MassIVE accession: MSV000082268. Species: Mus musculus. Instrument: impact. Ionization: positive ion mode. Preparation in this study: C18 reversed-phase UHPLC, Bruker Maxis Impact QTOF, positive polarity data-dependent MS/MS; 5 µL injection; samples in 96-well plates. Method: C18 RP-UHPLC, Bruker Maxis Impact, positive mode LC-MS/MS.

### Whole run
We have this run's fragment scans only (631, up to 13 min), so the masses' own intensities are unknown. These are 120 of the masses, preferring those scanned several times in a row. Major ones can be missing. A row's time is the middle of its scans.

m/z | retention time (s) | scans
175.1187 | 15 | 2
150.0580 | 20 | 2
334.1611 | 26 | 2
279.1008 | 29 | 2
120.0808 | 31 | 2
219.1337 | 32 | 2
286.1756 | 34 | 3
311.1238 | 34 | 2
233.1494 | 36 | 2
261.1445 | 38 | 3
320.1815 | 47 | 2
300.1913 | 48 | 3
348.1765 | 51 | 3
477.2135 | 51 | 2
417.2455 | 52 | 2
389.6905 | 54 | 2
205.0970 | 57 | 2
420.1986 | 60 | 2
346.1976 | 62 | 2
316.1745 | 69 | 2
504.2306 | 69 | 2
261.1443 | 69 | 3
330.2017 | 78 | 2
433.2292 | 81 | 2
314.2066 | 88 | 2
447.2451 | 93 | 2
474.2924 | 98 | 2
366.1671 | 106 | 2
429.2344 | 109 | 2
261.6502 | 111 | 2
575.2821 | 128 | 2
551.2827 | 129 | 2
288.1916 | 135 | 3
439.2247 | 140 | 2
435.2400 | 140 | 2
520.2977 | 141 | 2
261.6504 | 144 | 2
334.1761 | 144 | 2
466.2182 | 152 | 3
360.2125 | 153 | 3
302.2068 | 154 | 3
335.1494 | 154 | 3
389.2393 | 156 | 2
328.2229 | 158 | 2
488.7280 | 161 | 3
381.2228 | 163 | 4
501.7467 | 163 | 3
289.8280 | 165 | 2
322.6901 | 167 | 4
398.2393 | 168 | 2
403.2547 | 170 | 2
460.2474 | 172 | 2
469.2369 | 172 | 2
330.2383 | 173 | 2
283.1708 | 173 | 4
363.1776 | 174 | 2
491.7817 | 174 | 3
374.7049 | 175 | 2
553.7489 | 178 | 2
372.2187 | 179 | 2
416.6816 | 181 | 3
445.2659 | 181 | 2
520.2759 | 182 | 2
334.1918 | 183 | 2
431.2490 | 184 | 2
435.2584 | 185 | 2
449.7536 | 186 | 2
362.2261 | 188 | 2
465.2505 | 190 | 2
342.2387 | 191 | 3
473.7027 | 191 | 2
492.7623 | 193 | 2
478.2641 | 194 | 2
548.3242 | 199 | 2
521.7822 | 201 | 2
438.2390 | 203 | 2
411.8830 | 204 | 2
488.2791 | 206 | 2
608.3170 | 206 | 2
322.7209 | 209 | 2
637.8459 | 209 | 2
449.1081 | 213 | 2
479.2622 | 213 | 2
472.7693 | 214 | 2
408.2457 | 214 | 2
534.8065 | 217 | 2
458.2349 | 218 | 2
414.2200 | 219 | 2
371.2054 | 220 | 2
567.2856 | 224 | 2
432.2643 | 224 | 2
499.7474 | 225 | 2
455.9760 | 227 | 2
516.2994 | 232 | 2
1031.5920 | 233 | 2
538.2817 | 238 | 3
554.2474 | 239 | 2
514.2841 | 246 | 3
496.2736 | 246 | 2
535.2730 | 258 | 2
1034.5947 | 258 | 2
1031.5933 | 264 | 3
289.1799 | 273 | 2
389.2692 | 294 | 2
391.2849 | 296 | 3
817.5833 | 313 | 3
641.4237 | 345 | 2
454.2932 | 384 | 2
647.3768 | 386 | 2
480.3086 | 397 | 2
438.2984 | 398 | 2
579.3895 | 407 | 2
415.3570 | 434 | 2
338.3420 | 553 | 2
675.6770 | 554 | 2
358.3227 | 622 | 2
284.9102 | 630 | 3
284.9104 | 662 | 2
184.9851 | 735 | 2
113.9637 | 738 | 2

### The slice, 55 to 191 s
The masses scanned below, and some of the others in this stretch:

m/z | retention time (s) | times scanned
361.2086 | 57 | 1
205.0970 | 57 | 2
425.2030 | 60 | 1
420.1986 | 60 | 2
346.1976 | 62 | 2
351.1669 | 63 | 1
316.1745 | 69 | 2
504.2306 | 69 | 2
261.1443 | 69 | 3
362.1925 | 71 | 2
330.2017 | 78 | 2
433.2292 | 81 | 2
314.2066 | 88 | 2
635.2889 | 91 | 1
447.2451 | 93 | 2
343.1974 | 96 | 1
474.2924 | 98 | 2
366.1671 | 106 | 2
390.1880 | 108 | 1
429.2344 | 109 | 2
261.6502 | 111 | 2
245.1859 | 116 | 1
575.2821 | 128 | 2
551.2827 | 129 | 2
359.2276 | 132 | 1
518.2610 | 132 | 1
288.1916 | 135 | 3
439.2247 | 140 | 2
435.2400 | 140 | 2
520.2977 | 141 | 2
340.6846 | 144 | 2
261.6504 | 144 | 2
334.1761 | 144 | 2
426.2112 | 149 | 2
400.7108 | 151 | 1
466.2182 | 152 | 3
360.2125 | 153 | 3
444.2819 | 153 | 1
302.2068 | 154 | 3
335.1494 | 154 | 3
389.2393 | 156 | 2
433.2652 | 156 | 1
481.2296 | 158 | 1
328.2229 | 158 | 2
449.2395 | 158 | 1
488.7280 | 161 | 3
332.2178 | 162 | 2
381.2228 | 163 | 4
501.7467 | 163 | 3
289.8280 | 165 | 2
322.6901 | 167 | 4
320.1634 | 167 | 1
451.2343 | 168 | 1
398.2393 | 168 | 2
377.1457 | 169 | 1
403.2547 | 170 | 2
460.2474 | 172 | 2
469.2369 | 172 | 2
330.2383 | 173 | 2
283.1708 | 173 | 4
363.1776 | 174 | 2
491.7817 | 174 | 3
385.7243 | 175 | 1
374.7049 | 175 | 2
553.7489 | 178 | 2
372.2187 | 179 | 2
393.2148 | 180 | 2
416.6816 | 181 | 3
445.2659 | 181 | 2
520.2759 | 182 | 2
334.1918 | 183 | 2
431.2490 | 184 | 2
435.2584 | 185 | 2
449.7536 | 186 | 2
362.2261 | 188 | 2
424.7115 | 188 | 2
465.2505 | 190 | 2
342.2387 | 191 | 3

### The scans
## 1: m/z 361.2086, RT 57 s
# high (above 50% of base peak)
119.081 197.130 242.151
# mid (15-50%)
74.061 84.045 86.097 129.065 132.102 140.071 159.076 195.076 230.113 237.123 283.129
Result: C15H29N4O6+; most likely C15H28N4O6 as [M+H]+. No structure assigned. This scan alone may not settle the call. Confidence 0.85.
Peak assignments: m/z 84.045 C4H6NO+; m/z 86.097 C5H12N+; m/z 119.081 C4H11N2O2+; m/z 129.065 C5H9N2O2+; m/z 132.102 C6H14NO2+; m/z 140.071 C7H10NO2+; m/z 159.076 C6H11N2O3+; m/z 195.076 C9H11N2O3+; m/z 230.113 C9H16N3O4+ (loss of C6H13NO2); m/z 237.123 C12H17N2O3+; m/z 283.129 C13H19N2O5+

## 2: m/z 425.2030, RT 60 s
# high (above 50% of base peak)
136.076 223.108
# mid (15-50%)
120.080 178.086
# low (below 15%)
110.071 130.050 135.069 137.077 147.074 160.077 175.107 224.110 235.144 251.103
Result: C19H29N4O7+; most likely C19H28N4O7 as [M+H]+. No structure assigned. Confidence 0.98. Class: Polypeptides.
Peak assignments: m/z 110.071 C5H8N3+; m/z 130.050 C5H8NO3+; m/z 178.086 C10H12NO2+; m/z 223.108 C11H15N2O3+; m/z 235.144 C13H19N2O2+ (loss of C6H10N2O5); m/z 251.103 C12H15N2O4+ (loss of C7H14N2O3)
Possible structures for C19H28N4O7 [M+H]+ (probability): 0.09 CC(C)C(NC(=O)CNC(=O)C(Cc1ccc(O)cc1)NC(=O)C(N)CO)C(=O)O (in silico); 0.06 CC(C)C(NC(=O)C(Cc1ccc(O)cc1)NC(=O)C(N)CO)C(=O)NCC(=O)O (in silico); 0.85 not listed

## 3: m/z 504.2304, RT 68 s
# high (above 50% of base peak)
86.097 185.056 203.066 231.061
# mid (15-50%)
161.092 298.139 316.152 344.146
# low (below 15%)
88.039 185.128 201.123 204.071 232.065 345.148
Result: C20H34N5O10+; most likely C20H33N5O10 as [M+H]+. No structure assigned. Confidence 0.97. Class: Polypeptides.
Peak assignments: m/z 86.097 C5H12N+; m/z 88.039 C3H6NO2+; m/z 161.092 C6H13N2O3+; m/z 185.056 C7H9N2O4+; m/z 185.128 C9H17N2O2+; m/z 201.123 C9H17N2O3+; m/z 203.066 C7H11N2O5+; m/z 231.061 C8H11N2O6+; m/z 298.139 C13H20N3O5+; m/z 316.152 C15H24O7+•; m/z 344.146 C14H22N3O7+ (loss of C6H12N2O3)
Possible structures for C20H33N5O10 [M+H]+ (probability): 0.19 CC(C)CC(NC(=O)C(CC(=O)O)NC(=O)C(N)CC(=O)O)C(=O)NC(C)C(=O)NC(C)C(=O)O (in silico); 0.81 not listed

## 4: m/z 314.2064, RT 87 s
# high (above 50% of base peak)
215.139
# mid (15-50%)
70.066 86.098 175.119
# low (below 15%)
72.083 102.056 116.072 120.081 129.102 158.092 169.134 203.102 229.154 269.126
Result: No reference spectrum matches. No confident formula. By mass alone: 169.134 C9H17N2O+, 102.056 C4H8NO2+, 70.066 C4H8N+.

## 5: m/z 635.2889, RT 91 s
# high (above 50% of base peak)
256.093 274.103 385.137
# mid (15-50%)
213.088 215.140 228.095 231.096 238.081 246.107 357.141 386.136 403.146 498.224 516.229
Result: C25H43N6O13+; most likely C25H42N6O13 as [M+H]+. No structure assigned. Confidence 0.96. Class: Polypeptides.
Peak assignments: m/z 215.140 C10H19N2O3+; m/z 238.081 C8H10N6O3+•; m/z 246.107 C9H16N3O5+; m/z 256.093 C10H14N3O5+; m/z 274.103 C10H16N3O6+; m/z 357.141 C14H21N4O7+; m/z 498.224 C24H30N6O6+•; m/z 516.229 C21H34N5O10+ (loss of C4H9NO3)

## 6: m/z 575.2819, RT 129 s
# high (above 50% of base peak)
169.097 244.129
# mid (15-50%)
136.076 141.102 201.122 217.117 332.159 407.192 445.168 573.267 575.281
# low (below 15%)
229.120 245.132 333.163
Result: C27H39N6O8+; most likely C27H38N6O8 as [M+H]+. No structure assigned. Confidence 0.93. Class: Polypeptides.
Peak assignments: m/z 141.102 C7H13N2O+; m/z 169.097 C8H13N2O2+; m/z 229.120 C11H13N6+; m/z 244.129 C10H18N3O4+; m/z 407.192 C19H27N4O6+ (loss of C8H12N2O2); m/z 575.281 precursor

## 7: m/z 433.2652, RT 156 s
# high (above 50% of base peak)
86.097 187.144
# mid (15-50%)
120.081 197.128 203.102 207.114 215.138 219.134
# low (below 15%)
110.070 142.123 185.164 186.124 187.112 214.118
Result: C19H37N4O7+; most likely C19H36N4O7 as [M+H]+. No structure assigned. Confidence 0.91.
Peak assignments: m/z 86.097 C5H12N+; m/z 142.123 C8H16NO+; m/z 185.164 C10H21N2O+; m/z 186.124 C8H16N3O2+; m/z 187.112 C13H15O+; m/z 187.144 C9H19N2O2+; m/z 197.128 C10H17N2O2+; m/z 203.102 C8H15N2O4+; m/z 207.114 C11H15N2O2+; m/z 214.118 C9H16N3O3+; m/z 215.138 C10H19N2O3+; m/z 219.134 C9H19N2O4+

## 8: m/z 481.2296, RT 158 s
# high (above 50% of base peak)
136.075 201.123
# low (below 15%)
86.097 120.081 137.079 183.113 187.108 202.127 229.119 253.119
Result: Ion formula C22H33N4O8+; adduct and structure open. Confidence 0.97.
Peak assignments: m/z 86.097 C5H12N+; m/z 183.113 C9H15N2O2+; m/z 187.108 C8H15N2O3+; m/z 201.123 C9H17N2O3+; m/z 229.119 C10H17N2O4+; m/z 253.119 C12H17N2O4+

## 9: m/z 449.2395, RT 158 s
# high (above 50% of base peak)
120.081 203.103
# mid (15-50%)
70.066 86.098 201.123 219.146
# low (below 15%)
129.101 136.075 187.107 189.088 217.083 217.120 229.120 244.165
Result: C22H33N4O6+; most likely C22H32N4O6 as [M+H]+. No structure assigned. Confidence 0.95. Class: Polypeptides.
Peak assignments: m/z 187.107 C8H15N2O3+; m/z 201.123 C9H17N2O3+; m/z 203.103 C8H15N2O4+; m/z 229.120 C13H15N3O+•; m/z 244.165 C11H22N3O3+
Possible structures for C22H32N4O6 [M+H]+ (probability): 0.08 CC(C)C(N)C(=O)NC(Cc1ccccc1)C(=O)N1CCCC1C(=O)NC(CO)C(=O)O (in silico); 0.07 CC(C)C(NC(=O)C(N)Cc1ccccc1)C(=O)N1CCCC1C(=O)NC(CO)C(=O)O (in silico); 0.85 not listed

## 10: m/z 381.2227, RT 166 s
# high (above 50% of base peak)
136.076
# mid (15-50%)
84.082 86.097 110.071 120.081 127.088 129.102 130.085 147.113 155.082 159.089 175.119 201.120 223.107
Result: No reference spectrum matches. No confident formula. By mass alone: 155.082 C7H11N2O2+, 110.071 C5H8N3+, 86.097 C5H12N+.

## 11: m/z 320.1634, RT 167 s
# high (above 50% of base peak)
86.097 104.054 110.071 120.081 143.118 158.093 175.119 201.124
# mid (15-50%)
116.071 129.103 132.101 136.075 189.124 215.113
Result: C13H26N3O4S+; most likely C13H25N3O4S as [M+H]+. No structure assigned. This scan alone may not settle the call. Confidence 0.87.
Peak assignments: m/z 86.097 C5H12N+; m/z 104.054 C4H10NS+; m/z 110.071 C5H8N3+; m/z 116.071 C5H10NO2+; m/z 132.101 C6H14NO2+ (loss of C7H12N2O2S); m/z 143.118 C7H15N2O+ (loss of C6H11NO3S); m/z 158.093 C6H12N3O2+ (loss of C7H14O2S); m/z 189.124 C8H17N2O3+ (loss of C5H9NOS); m/z 201.124 C9H17N2O3+ (loss of C4H9NOS)

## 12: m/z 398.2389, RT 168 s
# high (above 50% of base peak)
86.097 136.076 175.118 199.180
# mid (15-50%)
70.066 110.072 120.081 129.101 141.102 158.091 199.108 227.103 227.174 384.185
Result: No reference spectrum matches. No confident formula. By mass alone: 141.102 C7H13N2O+, 86.097 C5H12N+.

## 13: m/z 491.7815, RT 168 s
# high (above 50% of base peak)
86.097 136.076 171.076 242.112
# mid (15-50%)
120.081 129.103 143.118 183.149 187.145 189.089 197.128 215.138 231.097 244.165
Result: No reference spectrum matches. No confident formula. By mass alone: 171.076 C7H11N2O3+, 143.118 C7H15N2O+, 86.097 C5H12N+.

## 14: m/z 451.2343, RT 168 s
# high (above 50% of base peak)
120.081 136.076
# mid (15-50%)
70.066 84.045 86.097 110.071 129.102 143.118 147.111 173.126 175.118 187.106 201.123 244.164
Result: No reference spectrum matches. No confident formula. By mass alone: 143.118 C7H15N2O+, 110.071 C5H8N3+, 86.097 C5H12N+, 84.045 C4H6NO+.

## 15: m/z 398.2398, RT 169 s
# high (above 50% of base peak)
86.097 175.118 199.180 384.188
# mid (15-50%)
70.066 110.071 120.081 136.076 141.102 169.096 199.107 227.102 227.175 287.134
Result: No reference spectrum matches. No confident formula. By mass alone: 141.102 C7H13N2O+, 110.071 C5H8N3+.

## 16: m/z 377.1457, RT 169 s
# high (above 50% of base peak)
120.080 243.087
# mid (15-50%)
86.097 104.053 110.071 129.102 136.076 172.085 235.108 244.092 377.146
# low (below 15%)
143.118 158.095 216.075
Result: Tentatively Riboflavin, Cc1cc2nc3c(=O)[nH]c(=O)nc-3n(CC(O)C(O)C(O)CO)c2cc1C (C17H20N4O6, [M+H]+). Confidence 0.60. Class: Pteridines and derivatives.
Peak assignments: m/z 86.097 C5H12N+; m/z 110.071 C5H8N3+; m/z 143.118 C7H15N2O+; m/z 235.108 C12H15N2O3+ (loss of C5H6N2O3); m/z 377.146 precursor
Possible structures for C17H20N4O6 [M+H]+ (probability): 0.60 Riboflavin, Cc1cc2nc3c(=O)[nH]c(=O)nc-3n(CC(O)C(O)C(O)CO)c2cc1C; 0.09 Cc1cc2nc3[nH]c(=O)n(CC(O)C(O)C(O)CO)c(=O)c3nc2cc1C; 0.08 Cc1cc2nc(-c3nnco3)c(=O)n(CC(O)C(O)C(O)CO)c2cc1C; 0.06 Cc1cccc2c1nc1c(=O)n(C)c(=O)nc-1n2CC(O)C(O)C(O)CO; 0.17 not listed

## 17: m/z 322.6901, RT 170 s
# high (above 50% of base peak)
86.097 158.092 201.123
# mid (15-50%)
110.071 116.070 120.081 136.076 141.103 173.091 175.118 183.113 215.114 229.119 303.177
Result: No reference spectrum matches. No confident formula. By mass alone: 116.070 C5H10NO2+, 110.071 C5H8N3+, 86.097 C5H12N+.

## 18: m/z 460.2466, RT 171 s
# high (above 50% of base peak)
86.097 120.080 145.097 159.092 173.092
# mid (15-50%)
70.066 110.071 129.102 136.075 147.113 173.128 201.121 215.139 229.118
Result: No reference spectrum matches. No confident formula. By mass alone: 173.092 C7H13N2O3+, 159.092 C10H11N2+, 145.097 C6H13N2O2+, 110.071 C5H8N3+, 86.097 C5H12N+.

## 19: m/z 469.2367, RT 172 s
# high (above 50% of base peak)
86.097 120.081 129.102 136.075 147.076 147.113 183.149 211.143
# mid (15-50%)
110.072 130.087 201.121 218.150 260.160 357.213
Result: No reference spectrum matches. Candidate ion formulas, none certain: C23H37N2O6S+ 0.10. By mass alone: 147.076 C5H11N2O3+, 86.097 C5H12N+.

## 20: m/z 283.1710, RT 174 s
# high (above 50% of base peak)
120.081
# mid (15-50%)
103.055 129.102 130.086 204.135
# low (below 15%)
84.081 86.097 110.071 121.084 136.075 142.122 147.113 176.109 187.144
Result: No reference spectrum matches. No confident formula. By mass alone: 103.055 C8H7+.

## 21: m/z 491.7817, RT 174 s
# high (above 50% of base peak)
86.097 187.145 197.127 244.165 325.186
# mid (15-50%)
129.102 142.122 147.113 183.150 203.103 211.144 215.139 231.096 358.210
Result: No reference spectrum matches. No confident formula. By mass alone: 86.097 C5H12N+.

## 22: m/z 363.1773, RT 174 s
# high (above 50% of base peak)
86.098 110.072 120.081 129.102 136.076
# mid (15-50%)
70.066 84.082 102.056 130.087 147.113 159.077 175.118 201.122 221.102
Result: [M+H]+ of C16H22N6O4; a weak lead is Thyrotropin releasing hormone, NC(=O)C1CCCN1C(=O)C(Cc1cnc[nH]1)NC(=O)C1CCC(=O)N1 or something close to it. Confidence 0.51.
Peak assignments: m/z 110.072 C5H8N3+; m/z 130.087 C6H12NO2+; m/z 159.077 C6H11N2O3+

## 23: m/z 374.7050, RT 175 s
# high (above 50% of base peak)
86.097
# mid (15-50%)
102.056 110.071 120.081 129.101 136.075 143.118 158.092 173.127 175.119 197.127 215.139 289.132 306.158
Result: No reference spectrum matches. No confident formula. By mass alone: 158.092 C6H12N3O2+, 143.118 C7H15N2O+, 110.071 C5H8N3+, 102.056 C4H8NO2+, 86.097 C5H12N+.

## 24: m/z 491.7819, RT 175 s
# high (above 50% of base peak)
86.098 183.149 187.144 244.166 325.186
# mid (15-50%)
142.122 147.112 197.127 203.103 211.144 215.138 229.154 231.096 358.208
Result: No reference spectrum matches. No confident formula.

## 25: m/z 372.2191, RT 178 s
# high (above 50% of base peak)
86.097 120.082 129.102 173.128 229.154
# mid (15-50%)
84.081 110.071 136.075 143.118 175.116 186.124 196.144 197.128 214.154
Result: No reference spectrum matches. No confident formula. By mass alone: 143.118 C7H15N2O+, 110.071 C5H8N3+, 86.097 C5H12N+, 84.081 C5H10N+.

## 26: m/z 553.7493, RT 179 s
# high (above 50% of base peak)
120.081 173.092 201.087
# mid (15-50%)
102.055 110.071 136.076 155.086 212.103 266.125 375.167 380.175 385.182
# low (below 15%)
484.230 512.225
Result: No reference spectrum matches. No confident formula. By mass alone: 173.092 C7H13N2O3+, 155.086 C12H11+, 102.055 C4H8NO2+.

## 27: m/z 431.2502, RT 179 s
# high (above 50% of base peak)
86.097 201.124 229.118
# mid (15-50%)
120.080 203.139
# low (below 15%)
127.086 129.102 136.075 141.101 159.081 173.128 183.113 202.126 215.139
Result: C19H35N4O7+; most likely C19H34N4O7 as [M+H]+. No structure assigned. Confidence 0.86.
Peak assignments: m/z 86.097 C5H12N+; m/z 127.086 C6H11N2O+; m/z 141.101 C7H13N2O+; m/z 159.081 C11H11O+; m/z 173.128 C8H17N2O2+; m/z 183.113 C9H15N2O2+; m/z 201.124 C9H17N2O3+; m/z 203.139 C9H19N2O3+; m/z 215.139 C10H19N2O3+; m/z 229.118 C10H17N2O4+

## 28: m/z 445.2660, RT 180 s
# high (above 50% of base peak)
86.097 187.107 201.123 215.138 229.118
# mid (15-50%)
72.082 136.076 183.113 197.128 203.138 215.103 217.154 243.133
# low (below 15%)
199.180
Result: C20H37N4O7+; most likely C20H36N4O7 as [M+H]+. No structure assigned. Confidence 0.82.
Peak assignments: m/z 86.097 C5H12N+; m/z 183.113 C9H15N2O2+; m/z 187.107 C8H15N2O3+; m/z 197.128 C10H17N2O2+; m/z 199.180 C11H23N2O+; m/z 201.123 C9H17N2O3+; m/z 203.138 C9H19N2O3+; m/z 215.103 C9H15N2O4+; m/z 215.138 C10H19N2O3+; m/z 217.154 C10H21N2O3+; m/z 229.118 C10H17N2O4+; m/z 243.133 C11H19N2O4+

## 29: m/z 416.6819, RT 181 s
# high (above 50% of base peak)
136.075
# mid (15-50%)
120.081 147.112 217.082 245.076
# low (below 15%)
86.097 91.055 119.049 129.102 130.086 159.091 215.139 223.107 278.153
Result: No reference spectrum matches. No confident formula. By mass alone: 159.091 C10H11N2+, 86.097 C5H12N+.

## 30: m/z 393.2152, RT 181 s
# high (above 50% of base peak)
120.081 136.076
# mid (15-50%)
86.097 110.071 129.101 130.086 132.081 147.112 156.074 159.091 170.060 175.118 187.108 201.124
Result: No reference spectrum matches. No confident formula. By mass alone: 132.081 C9H10N+, 130.086 C6H12NO2+, 110.071 C5H8N3+, 86.097 C5H12N+.

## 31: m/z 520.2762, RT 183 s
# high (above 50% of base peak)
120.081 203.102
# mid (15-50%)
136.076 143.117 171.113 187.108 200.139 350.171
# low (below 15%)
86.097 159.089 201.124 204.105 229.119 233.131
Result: C25H38N5O7+; most likely C25H37N5O7 as [M+H]+. No structure assigned. This scan alone may not settle the call. Confidence 0.92.
Peak assignments: m/z 86.097 C5H12N+; m/z 143.117 C7H15N2O+; m/z 171.113 C8H15N2O2+; m/z 187.108 C8H15N2O3+; m/z 200.139 C9H18N3O2+; m/z 203.102 C8H15N2O4+; m/z 229.119 C10H17N2O4+; m/z 350.171 C17H24N3O5+ (loss of C8H14N2O2)

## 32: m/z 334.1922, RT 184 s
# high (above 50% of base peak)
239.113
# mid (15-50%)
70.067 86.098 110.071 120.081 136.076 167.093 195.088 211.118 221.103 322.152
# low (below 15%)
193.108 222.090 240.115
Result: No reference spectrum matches. No confident formula. By mass alone: 110.071 C5H8N3+.

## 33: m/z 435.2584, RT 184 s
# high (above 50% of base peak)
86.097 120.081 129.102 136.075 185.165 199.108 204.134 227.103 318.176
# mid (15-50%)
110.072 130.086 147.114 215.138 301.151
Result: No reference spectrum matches. No confident formula. By mass alone: 130.086 C6H12NO2+.

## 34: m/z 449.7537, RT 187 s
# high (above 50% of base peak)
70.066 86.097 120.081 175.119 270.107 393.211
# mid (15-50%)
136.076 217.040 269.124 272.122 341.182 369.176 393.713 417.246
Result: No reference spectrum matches. No confident formula. By mass alone: 86.097 C5H12N+.

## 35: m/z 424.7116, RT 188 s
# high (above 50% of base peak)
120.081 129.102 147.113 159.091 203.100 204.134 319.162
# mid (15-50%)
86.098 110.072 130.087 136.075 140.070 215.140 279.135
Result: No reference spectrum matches. No confident formula. By mass alone: 159.091 C10H11N2+, 130.087 C6H12NO2+.

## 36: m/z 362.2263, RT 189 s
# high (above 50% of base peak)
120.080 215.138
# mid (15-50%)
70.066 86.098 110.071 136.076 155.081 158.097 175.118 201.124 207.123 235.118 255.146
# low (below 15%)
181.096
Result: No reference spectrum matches. No confident formula. By mass alone: 158.097 C11H12N+, 155.081 C7H11N2O2+, 110.071 C5H8N3+.

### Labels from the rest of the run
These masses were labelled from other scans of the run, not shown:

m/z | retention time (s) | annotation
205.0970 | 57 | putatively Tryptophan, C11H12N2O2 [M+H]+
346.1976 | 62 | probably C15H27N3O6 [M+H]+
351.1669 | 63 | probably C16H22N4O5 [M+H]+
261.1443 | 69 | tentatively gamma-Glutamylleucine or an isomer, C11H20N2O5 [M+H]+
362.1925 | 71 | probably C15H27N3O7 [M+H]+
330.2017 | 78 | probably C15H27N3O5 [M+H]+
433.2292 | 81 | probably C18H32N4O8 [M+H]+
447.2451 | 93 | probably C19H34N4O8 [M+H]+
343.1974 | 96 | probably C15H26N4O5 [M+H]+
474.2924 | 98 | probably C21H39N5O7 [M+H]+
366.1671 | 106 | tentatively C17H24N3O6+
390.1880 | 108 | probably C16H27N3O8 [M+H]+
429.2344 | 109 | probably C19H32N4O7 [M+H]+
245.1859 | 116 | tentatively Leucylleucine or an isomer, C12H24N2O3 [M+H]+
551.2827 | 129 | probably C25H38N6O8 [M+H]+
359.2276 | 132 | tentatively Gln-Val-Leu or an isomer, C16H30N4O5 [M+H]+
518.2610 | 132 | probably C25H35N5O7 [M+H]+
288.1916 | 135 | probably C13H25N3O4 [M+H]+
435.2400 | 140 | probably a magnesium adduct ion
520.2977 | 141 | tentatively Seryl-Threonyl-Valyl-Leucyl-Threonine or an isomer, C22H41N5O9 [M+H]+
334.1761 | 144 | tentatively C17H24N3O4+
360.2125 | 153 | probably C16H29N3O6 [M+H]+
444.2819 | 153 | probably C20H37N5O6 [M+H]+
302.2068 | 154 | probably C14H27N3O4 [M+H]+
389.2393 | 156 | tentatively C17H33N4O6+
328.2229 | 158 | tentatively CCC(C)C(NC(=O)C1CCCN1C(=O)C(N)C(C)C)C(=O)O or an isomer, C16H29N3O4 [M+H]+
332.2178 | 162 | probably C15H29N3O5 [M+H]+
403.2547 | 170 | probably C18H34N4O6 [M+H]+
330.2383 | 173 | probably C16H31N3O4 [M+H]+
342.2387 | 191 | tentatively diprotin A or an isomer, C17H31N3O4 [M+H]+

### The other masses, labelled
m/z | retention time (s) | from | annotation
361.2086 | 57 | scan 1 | probably C15H28N4O6 [M+H]+
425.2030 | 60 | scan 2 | probably C19H28N4O7 [M+H]+
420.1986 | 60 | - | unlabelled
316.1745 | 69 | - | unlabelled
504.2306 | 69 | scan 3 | probably C20H33N5O10 [M+H]+
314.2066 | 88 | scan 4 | unlabelled
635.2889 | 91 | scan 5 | probably C25H42N6O13 [M+H]+
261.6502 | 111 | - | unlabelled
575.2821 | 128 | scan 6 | probably C27H38N6O8 [M+H]+
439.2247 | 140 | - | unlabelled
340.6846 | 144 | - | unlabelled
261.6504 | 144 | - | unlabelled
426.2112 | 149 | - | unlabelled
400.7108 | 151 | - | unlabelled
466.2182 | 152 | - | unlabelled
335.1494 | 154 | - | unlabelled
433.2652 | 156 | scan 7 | probably C19H36N4O7 [M+H]+
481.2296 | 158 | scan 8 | C22H33N4O8+
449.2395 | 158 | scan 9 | probably C22H32N4O6 [M+H]+
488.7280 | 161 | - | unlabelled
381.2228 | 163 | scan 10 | unlabelled
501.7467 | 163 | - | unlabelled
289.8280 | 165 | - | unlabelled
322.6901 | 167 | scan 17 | unlabelled
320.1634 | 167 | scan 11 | probably C13H25N3O4S [M+H]+
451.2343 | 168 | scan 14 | unlabelled
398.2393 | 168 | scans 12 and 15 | unlabelled
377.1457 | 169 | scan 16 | tentatively Riboflavin, C17H20N4O6 [M+H]+
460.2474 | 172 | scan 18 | unlabelled
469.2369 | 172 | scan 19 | unlabelled
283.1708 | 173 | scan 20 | unlabelled
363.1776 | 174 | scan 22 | tentatively Thyrotropin releasing hormone or an isomer, C16H22N6O4 [M+H]+
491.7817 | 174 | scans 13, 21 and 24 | unlabelled
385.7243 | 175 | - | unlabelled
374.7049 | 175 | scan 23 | unlabelled
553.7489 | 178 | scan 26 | unlabelled
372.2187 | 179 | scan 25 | unlabelled
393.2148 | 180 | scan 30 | unlabelled
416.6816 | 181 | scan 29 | unlabelled
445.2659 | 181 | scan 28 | probably C20H36N4O7 [M+H]+
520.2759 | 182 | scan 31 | probably C25H37N5O7 [M+H]+
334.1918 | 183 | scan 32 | unlabelled
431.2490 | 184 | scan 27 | probably C19H34N4O7 [M+H]+
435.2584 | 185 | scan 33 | unlabelled
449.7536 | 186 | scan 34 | unlabelled
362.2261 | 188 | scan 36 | unlabelled
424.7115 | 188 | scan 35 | unlabelled
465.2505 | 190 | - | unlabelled